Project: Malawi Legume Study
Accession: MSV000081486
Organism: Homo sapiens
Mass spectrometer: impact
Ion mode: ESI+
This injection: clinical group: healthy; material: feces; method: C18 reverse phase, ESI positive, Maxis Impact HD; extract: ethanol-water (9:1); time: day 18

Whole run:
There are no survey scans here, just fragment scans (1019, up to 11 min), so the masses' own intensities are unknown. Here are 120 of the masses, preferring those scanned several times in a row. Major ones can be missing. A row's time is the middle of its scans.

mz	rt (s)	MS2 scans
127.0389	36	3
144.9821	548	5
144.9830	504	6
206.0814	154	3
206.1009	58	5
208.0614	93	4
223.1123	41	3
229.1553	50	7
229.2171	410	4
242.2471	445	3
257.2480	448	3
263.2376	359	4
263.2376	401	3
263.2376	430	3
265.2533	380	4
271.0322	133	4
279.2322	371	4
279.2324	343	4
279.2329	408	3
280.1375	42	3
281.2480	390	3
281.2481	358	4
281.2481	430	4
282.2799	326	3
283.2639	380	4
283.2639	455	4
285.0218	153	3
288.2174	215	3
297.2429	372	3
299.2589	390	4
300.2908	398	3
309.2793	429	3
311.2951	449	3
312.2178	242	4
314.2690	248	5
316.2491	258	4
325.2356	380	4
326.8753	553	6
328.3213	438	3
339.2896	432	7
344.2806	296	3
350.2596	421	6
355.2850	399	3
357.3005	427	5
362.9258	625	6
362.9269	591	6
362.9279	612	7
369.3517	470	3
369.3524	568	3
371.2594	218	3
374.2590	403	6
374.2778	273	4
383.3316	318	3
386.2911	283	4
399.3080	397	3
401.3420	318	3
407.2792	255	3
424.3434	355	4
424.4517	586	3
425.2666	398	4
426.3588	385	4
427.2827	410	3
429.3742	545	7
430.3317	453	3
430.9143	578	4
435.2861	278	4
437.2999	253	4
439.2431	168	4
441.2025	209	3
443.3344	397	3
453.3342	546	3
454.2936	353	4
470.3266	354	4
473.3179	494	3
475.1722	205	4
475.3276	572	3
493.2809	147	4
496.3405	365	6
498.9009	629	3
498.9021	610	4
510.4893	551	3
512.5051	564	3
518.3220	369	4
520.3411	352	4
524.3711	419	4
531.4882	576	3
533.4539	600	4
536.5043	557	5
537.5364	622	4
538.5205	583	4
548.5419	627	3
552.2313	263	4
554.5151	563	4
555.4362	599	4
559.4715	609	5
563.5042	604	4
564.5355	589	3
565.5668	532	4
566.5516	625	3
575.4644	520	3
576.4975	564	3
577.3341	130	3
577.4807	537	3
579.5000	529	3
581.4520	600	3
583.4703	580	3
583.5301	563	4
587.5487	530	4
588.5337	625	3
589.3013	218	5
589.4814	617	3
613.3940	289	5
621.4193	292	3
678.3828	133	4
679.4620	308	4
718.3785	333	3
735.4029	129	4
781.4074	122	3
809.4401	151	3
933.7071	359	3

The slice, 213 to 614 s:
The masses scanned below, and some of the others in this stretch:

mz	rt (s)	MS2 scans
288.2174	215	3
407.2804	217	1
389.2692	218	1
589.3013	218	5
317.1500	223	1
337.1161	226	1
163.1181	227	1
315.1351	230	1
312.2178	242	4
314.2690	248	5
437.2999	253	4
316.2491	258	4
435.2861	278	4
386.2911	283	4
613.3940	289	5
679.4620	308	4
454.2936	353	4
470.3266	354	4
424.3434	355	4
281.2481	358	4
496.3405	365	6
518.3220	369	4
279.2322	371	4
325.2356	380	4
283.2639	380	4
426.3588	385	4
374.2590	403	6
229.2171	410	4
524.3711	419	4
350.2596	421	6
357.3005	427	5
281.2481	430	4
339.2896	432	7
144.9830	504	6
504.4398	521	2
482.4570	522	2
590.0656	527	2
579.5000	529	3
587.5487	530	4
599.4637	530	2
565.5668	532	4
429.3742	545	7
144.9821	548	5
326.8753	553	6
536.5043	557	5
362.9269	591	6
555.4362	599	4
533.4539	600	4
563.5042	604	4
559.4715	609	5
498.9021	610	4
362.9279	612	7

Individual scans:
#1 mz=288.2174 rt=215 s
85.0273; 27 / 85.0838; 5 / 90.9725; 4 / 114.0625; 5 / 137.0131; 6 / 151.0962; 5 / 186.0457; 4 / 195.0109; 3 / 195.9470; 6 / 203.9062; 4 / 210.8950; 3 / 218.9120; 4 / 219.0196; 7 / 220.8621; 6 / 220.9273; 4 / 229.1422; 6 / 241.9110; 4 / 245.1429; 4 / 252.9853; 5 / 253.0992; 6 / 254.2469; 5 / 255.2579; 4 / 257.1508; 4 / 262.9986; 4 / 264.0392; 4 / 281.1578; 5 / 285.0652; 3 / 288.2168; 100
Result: Best ion formula, uncertain: C15H30NO4+.

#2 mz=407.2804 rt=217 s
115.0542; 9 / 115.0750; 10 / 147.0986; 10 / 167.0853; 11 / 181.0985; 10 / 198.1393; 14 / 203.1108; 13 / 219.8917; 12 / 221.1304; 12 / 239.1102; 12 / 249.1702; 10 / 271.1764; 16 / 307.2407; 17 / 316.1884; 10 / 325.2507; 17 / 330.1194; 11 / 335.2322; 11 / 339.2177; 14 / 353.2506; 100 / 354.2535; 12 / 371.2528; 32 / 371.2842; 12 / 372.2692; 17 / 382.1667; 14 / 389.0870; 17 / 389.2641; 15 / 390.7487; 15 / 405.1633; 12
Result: Best ion formula, uncertain: C24H39O5+.

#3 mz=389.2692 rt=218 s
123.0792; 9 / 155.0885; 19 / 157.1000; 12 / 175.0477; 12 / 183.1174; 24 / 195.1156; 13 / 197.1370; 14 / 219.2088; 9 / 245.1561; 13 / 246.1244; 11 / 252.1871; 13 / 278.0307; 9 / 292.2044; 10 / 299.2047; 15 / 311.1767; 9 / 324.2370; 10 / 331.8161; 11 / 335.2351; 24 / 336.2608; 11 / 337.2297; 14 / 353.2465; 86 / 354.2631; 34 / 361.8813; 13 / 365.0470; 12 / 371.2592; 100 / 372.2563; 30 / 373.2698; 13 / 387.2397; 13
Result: Ion C24H37O4+, likely [M+H]+ of C24H36O4; structure open.

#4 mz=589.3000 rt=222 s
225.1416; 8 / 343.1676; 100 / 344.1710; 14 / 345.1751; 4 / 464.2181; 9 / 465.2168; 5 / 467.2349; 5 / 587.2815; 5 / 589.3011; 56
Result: Best ion formula, uncertain: C33H41N4O6+. Confidence 0.64.
Peak formulas, by exact mass:
- m/z 343.1676 C22H21N3O+•
- m/z 464.2181 C26H30N3O5+
- m/z 465.2168 C30H29N2O3+
- m/z 467.2349 C30H31N2O3+
- m/z 589.3011 C33H41N4O6+ precursor
Candidates for C33H40N4O6 [M+H]+, with the chance of each:
- C=CC1=C(C)C(CC2=NC(=Cc3[nH]c(CC4NC(=O)C(C)=C4CC)c(C)c3CCC(=O)O)C(CCC(=O)O)=C2C)NC1=O, p=0.50
- not listed, p=0.50

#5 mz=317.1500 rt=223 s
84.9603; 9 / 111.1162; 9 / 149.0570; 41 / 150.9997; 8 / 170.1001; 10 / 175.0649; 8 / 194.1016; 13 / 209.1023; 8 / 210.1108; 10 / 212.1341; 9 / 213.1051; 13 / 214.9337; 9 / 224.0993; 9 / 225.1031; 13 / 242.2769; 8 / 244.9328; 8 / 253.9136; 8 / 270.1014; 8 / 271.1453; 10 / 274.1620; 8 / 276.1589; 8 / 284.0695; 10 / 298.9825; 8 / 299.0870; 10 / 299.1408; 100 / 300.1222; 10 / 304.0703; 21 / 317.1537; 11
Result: Ion C17H21N2O4+, likely [M+H]+ of C17H20N2O4; structure open.

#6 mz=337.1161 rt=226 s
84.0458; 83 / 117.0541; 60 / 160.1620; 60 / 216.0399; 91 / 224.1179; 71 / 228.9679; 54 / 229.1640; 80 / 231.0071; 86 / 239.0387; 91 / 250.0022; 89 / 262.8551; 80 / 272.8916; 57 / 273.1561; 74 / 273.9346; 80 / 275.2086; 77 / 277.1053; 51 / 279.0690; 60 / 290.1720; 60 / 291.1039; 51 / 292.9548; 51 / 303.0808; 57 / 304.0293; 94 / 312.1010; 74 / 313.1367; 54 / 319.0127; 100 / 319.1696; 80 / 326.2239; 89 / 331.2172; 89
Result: Best ion formula, uncertain: C17H18N2NaO4+. This ion alone may not settle the call.

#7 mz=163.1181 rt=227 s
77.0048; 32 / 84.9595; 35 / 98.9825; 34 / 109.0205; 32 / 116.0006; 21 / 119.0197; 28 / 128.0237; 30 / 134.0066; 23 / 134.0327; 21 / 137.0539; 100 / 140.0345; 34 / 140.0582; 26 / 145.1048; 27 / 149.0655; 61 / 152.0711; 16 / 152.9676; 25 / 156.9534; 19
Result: Unassigned.

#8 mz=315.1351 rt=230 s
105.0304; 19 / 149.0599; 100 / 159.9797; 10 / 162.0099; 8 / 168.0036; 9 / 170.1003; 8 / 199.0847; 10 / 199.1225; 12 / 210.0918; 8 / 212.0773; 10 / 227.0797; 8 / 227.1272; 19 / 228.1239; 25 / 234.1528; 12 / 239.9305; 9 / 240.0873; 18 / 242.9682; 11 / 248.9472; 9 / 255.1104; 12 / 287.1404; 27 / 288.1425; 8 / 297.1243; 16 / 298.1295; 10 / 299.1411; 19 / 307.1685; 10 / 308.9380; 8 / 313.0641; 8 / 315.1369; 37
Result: Ion C17H19N2O4+, likely [M+H]+ of C17H18N2O4; structure open. This scan alone may not settle the call. Confidence 0.84.
Peak formulas, by exact mass:
- m/z 105.0304 C2H5N2O3+
- m/z 149.0599 C9H9O2+
- m/z 199.0847 C9H13NO4+•
- m/z 199.1225 C13H15N2+
- m/z 210.0918 C14H12NO+
- m/z 287.1404 C16H19N2O3+ (loss of CO)
- m/z 297.1243 C17H17N2O3+ (loss of H2O)
- m/z 315.1369 C17H19N2O4+ precursor

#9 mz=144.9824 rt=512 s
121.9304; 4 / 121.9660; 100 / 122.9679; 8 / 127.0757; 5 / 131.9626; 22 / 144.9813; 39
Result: Likely inorganic or metal-containing ion. Confidence 0.80.

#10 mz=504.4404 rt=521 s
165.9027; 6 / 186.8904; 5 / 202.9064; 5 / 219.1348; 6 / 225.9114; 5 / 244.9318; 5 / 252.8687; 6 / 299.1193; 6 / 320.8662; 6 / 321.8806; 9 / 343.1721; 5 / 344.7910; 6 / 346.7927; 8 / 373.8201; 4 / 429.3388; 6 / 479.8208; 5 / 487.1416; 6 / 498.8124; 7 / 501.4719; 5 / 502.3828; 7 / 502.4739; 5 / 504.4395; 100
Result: Composition C30H59NNaO3+; not identified further. This ion alone may not settle the call.

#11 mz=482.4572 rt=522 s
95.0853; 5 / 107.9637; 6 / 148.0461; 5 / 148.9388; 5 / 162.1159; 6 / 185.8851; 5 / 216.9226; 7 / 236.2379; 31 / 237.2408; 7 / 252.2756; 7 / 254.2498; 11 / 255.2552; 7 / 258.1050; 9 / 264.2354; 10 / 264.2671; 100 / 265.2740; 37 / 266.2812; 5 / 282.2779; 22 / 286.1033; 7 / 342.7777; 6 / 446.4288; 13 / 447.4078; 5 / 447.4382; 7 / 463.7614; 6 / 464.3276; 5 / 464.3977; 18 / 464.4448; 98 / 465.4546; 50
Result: Level 3: Cer 30:1;O2 | C30H59NO3 | [M+H]+.
Peak formulas, by exact mass:
- m/z 95.0853 C7H11+
- m/z 236.2379 C16H30N+
- m/z 464.4448 C30H58NO2+ (loss of H2O)

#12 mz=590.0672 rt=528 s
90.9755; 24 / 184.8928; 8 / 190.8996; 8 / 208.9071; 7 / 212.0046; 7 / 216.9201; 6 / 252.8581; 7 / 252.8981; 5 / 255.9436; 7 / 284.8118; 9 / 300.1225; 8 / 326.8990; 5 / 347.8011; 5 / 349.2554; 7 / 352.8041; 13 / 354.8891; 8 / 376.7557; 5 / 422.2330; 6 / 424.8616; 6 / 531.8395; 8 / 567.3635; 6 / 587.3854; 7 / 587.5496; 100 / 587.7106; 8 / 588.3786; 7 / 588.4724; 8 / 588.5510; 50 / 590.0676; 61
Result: Likely inorganic or metal-containing ion. Confidence 0.65.

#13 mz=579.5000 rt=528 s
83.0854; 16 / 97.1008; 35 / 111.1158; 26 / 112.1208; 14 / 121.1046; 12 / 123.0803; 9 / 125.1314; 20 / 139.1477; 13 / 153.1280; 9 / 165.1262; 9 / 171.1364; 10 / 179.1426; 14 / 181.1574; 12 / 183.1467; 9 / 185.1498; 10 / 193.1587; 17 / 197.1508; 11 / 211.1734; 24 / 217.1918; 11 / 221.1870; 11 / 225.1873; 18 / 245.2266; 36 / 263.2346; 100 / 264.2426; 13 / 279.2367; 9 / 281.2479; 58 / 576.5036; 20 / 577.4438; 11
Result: Best ion formula, uncertain: C36H67O5+. This scan alone may not settle the call.

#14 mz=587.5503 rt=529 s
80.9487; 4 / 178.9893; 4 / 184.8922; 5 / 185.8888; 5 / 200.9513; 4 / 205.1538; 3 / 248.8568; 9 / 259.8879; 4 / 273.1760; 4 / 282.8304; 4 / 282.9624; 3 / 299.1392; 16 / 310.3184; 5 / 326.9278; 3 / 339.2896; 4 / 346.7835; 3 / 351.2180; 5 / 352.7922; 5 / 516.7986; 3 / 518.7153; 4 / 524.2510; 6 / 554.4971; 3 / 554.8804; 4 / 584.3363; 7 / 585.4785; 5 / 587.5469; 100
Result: Best ion formula, uncertain: C36H72N2NaO2+. This ion alone may not settle the call.

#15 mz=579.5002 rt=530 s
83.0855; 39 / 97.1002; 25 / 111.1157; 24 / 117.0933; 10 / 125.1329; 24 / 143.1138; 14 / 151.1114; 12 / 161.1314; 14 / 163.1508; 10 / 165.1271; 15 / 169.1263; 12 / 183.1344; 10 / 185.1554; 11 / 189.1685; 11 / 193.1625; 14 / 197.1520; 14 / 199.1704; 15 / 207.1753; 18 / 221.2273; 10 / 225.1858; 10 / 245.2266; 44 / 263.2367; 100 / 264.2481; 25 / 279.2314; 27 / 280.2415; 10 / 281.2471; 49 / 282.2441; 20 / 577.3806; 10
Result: Best ion formula, uncertain: C36H67O5+. This scan alone may not settle the call. Confidence 0.86.
Peak formulas, by exact mass:
- m/z 83.0855 C6H11+
- m/z 125.1329 C9H17+
- m/z 151.1114 C10H15O+
- m/z 165.1271 C11H17O+
- m/z 199.1704 C12H23O2+
- m/z 207.1753 C14H23O+
- m/z 221.2273 C16H29+
- m/z 225.1858 C14H25O2+
- m/z 245.2266 C18H29+
- m/z 263.2367 C18H31O+
- m/z 279.2314 C18H31O2+
- m/z 281.2471 C18H33O2+
Candidates for C36H66O5 [M+H]+, with the chance of each:
- CCCCCCC(O)CC=CCCCCCCCC(=O)OC(CC=CCCCCCCCC(=O)O)CCCCCC, p=0.12
- CCCCCCC(O)CC=CCCCCCCCC(=O)OC(=O)CCCCCCCC=CCC(O)CCCCCC, p=0.06
- CCCCCC=CCC(CCCCCCCCC(=O)O)OC(CC=CCCCCC)CCCCCCCCC(=O)O, p=0.04
- not listed, p=0.78

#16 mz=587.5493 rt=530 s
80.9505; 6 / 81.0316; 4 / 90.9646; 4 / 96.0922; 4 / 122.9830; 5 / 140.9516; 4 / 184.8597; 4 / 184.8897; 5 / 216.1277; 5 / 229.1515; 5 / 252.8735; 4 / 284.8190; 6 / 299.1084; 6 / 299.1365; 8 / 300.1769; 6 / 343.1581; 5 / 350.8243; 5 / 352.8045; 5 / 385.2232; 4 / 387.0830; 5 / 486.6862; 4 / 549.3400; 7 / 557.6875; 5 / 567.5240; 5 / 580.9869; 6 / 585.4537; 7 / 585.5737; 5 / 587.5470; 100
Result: Best ion formula, uncertain: C36H72N2NaO2+. This ion alone may not settle the call.

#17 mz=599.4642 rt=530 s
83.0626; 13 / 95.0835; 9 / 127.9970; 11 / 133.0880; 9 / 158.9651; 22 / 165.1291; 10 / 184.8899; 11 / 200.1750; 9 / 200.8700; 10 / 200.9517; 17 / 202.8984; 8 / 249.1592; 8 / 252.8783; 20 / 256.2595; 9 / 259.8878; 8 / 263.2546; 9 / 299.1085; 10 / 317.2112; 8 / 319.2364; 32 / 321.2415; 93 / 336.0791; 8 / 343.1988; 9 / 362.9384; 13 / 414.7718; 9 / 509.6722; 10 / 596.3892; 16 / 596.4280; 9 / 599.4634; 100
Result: Best ion formula, uncertain: C36H64NaO5+. This scan alone may not settle the call.

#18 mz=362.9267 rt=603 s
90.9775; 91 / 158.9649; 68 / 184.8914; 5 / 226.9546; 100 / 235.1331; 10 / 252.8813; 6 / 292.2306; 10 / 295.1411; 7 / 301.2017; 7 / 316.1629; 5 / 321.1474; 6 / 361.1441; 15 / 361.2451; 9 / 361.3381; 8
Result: Likely salt cluster ion. Confidence 0.80.

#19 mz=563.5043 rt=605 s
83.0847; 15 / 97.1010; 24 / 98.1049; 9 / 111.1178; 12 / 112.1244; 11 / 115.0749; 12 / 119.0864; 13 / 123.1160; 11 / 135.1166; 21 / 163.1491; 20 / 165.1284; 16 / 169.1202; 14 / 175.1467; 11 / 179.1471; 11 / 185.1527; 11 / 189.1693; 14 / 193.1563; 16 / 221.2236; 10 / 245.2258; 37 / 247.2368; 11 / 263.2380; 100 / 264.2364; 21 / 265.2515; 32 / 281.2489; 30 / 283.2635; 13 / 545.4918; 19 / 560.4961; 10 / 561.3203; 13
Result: Best ion formula, uncertain: C36H67O4+. Confidence 0.90. Class: Fatty Acyls. This scan alone may not settle the call.
Peak formulas, by exact mass:
- m/z 83.0847 C6H11+
- m/z 97.1010 C7H13+
- m/z 111.1178 C8H15+
- m/z 115.0749 C6H11O2+
- m/z 119.0864 C9H11+
- m/z 135.1166 C10H15+
- m/z 163.1491 C12H19+
- m/z 165.1284 C11H17O+
- m/z 245.2258 C18H29+
- m/z 263.2380 C18H31O+
- m/z 281.2489 C18H33O2+
- m/z 283.2635 C18H35O2+
- m/z 545.4918 C36H65O3+ (loss of H2O)

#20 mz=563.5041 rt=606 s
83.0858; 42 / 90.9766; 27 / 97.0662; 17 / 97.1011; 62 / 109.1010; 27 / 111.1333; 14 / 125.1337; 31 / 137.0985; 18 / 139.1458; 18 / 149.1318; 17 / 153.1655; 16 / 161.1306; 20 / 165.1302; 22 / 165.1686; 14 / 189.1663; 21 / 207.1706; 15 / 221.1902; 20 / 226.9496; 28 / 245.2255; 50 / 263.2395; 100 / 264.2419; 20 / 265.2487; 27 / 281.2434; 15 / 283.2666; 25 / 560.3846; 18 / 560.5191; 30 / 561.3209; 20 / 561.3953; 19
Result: Composition C36H67O4+; not identified further.

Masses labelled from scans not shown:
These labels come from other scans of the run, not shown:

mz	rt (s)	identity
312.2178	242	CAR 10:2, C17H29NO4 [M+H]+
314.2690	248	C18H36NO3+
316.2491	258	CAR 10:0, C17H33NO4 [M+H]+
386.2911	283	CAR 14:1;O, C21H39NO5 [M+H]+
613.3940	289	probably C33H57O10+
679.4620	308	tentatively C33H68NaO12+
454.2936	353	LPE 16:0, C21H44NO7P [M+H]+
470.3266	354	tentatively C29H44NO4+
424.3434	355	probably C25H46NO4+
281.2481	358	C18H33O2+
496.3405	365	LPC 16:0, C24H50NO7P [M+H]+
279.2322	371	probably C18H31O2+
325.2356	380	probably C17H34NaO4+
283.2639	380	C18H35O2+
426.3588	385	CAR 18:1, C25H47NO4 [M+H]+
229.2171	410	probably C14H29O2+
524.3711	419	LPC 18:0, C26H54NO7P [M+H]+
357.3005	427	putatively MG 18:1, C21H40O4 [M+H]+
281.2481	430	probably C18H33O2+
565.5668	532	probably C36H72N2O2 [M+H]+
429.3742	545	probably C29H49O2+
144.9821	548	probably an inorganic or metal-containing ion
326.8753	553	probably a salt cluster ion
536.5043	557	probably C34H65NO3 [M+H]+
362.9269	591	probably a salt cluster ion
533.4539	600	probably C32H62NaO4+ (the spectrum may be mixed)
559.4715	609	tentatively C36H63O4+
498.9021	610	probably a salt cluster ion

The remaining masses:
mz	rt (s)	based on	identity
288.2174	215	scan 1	tentatively C15H30NO4+
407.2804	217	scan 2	tentatively C24H39O5+
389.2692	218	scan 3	probably C24H36O4 [M+H]+
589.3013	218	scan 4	tentatively C33H41N4O6+
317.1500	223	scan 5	probably C17H20N2O4 [M+H]+
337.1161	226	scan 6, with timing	probably [M+Na]+ of the molecule that gives 315.1351 (C17H18N2O4)
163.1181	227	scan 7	not assigned
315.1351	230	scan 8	probably C17H18N2O4 [M+H]+
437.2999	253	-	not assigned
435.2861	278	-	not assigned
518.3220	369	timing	probably [M+Na]+ of the molecule that gives 496.3405 (LPC 16:0)
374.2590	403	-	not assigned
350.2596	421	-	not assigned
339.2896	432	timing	probably [M+H-H2O]+ of the molecule that gives 357.3005 (putatively MG 18:1)
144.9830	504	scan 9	probably an inorganic or metal-containing ion
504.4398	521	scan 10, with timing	probably [M+Na]+ of the molecule that gives 482.4570 (Cer 30:1;O2)
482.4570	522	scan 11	Cer 30:1;O2, C30H59NO3 [M+H]+
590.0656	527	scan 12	probably an inorganic or metal-containing ion
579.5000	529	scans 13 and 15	tentatively C36H67O5+
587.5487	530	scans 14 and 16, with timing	probably [M+Na]+ of the molecule that gives 565.5668 (C36H72N2O2)
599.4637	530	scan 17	tentatively C36H64NaO5+
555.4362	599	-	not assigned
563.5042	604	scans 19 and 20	tentatively C36H67O4+
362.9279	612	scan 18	probably a salt cluster ion

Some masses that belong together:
- At 230 s, 2 masses probably come from one molecule, C17H18N2O4: 315.1351 [M+H]+ and 337.1161 [M+Na]+.
- At 365 s, 2 masses probably come from one molecule, LPC 16:0 (C24H50NO7P): 496.3405 [M+H]+ and 518.3220 [M+Na]+.
- At 427 s, 2 masses probably come from one molecule, putatively MG 18:1 (C21H40O4): 357.3005 [M+H]+ and 339.2896 [M+H-H2O]+.
- At 522 s, 2 masses probably come from one molecule, Cer 30:1;O2 (C30H59NO3): 482.4570 [M+H]+ and 504.4398 [M+Na]+.
- At 532 s, 2 masses probably come from one molecule, C36H72N2O2: 565.5668 [M+H]+ and 587.5487 [M+Na]+.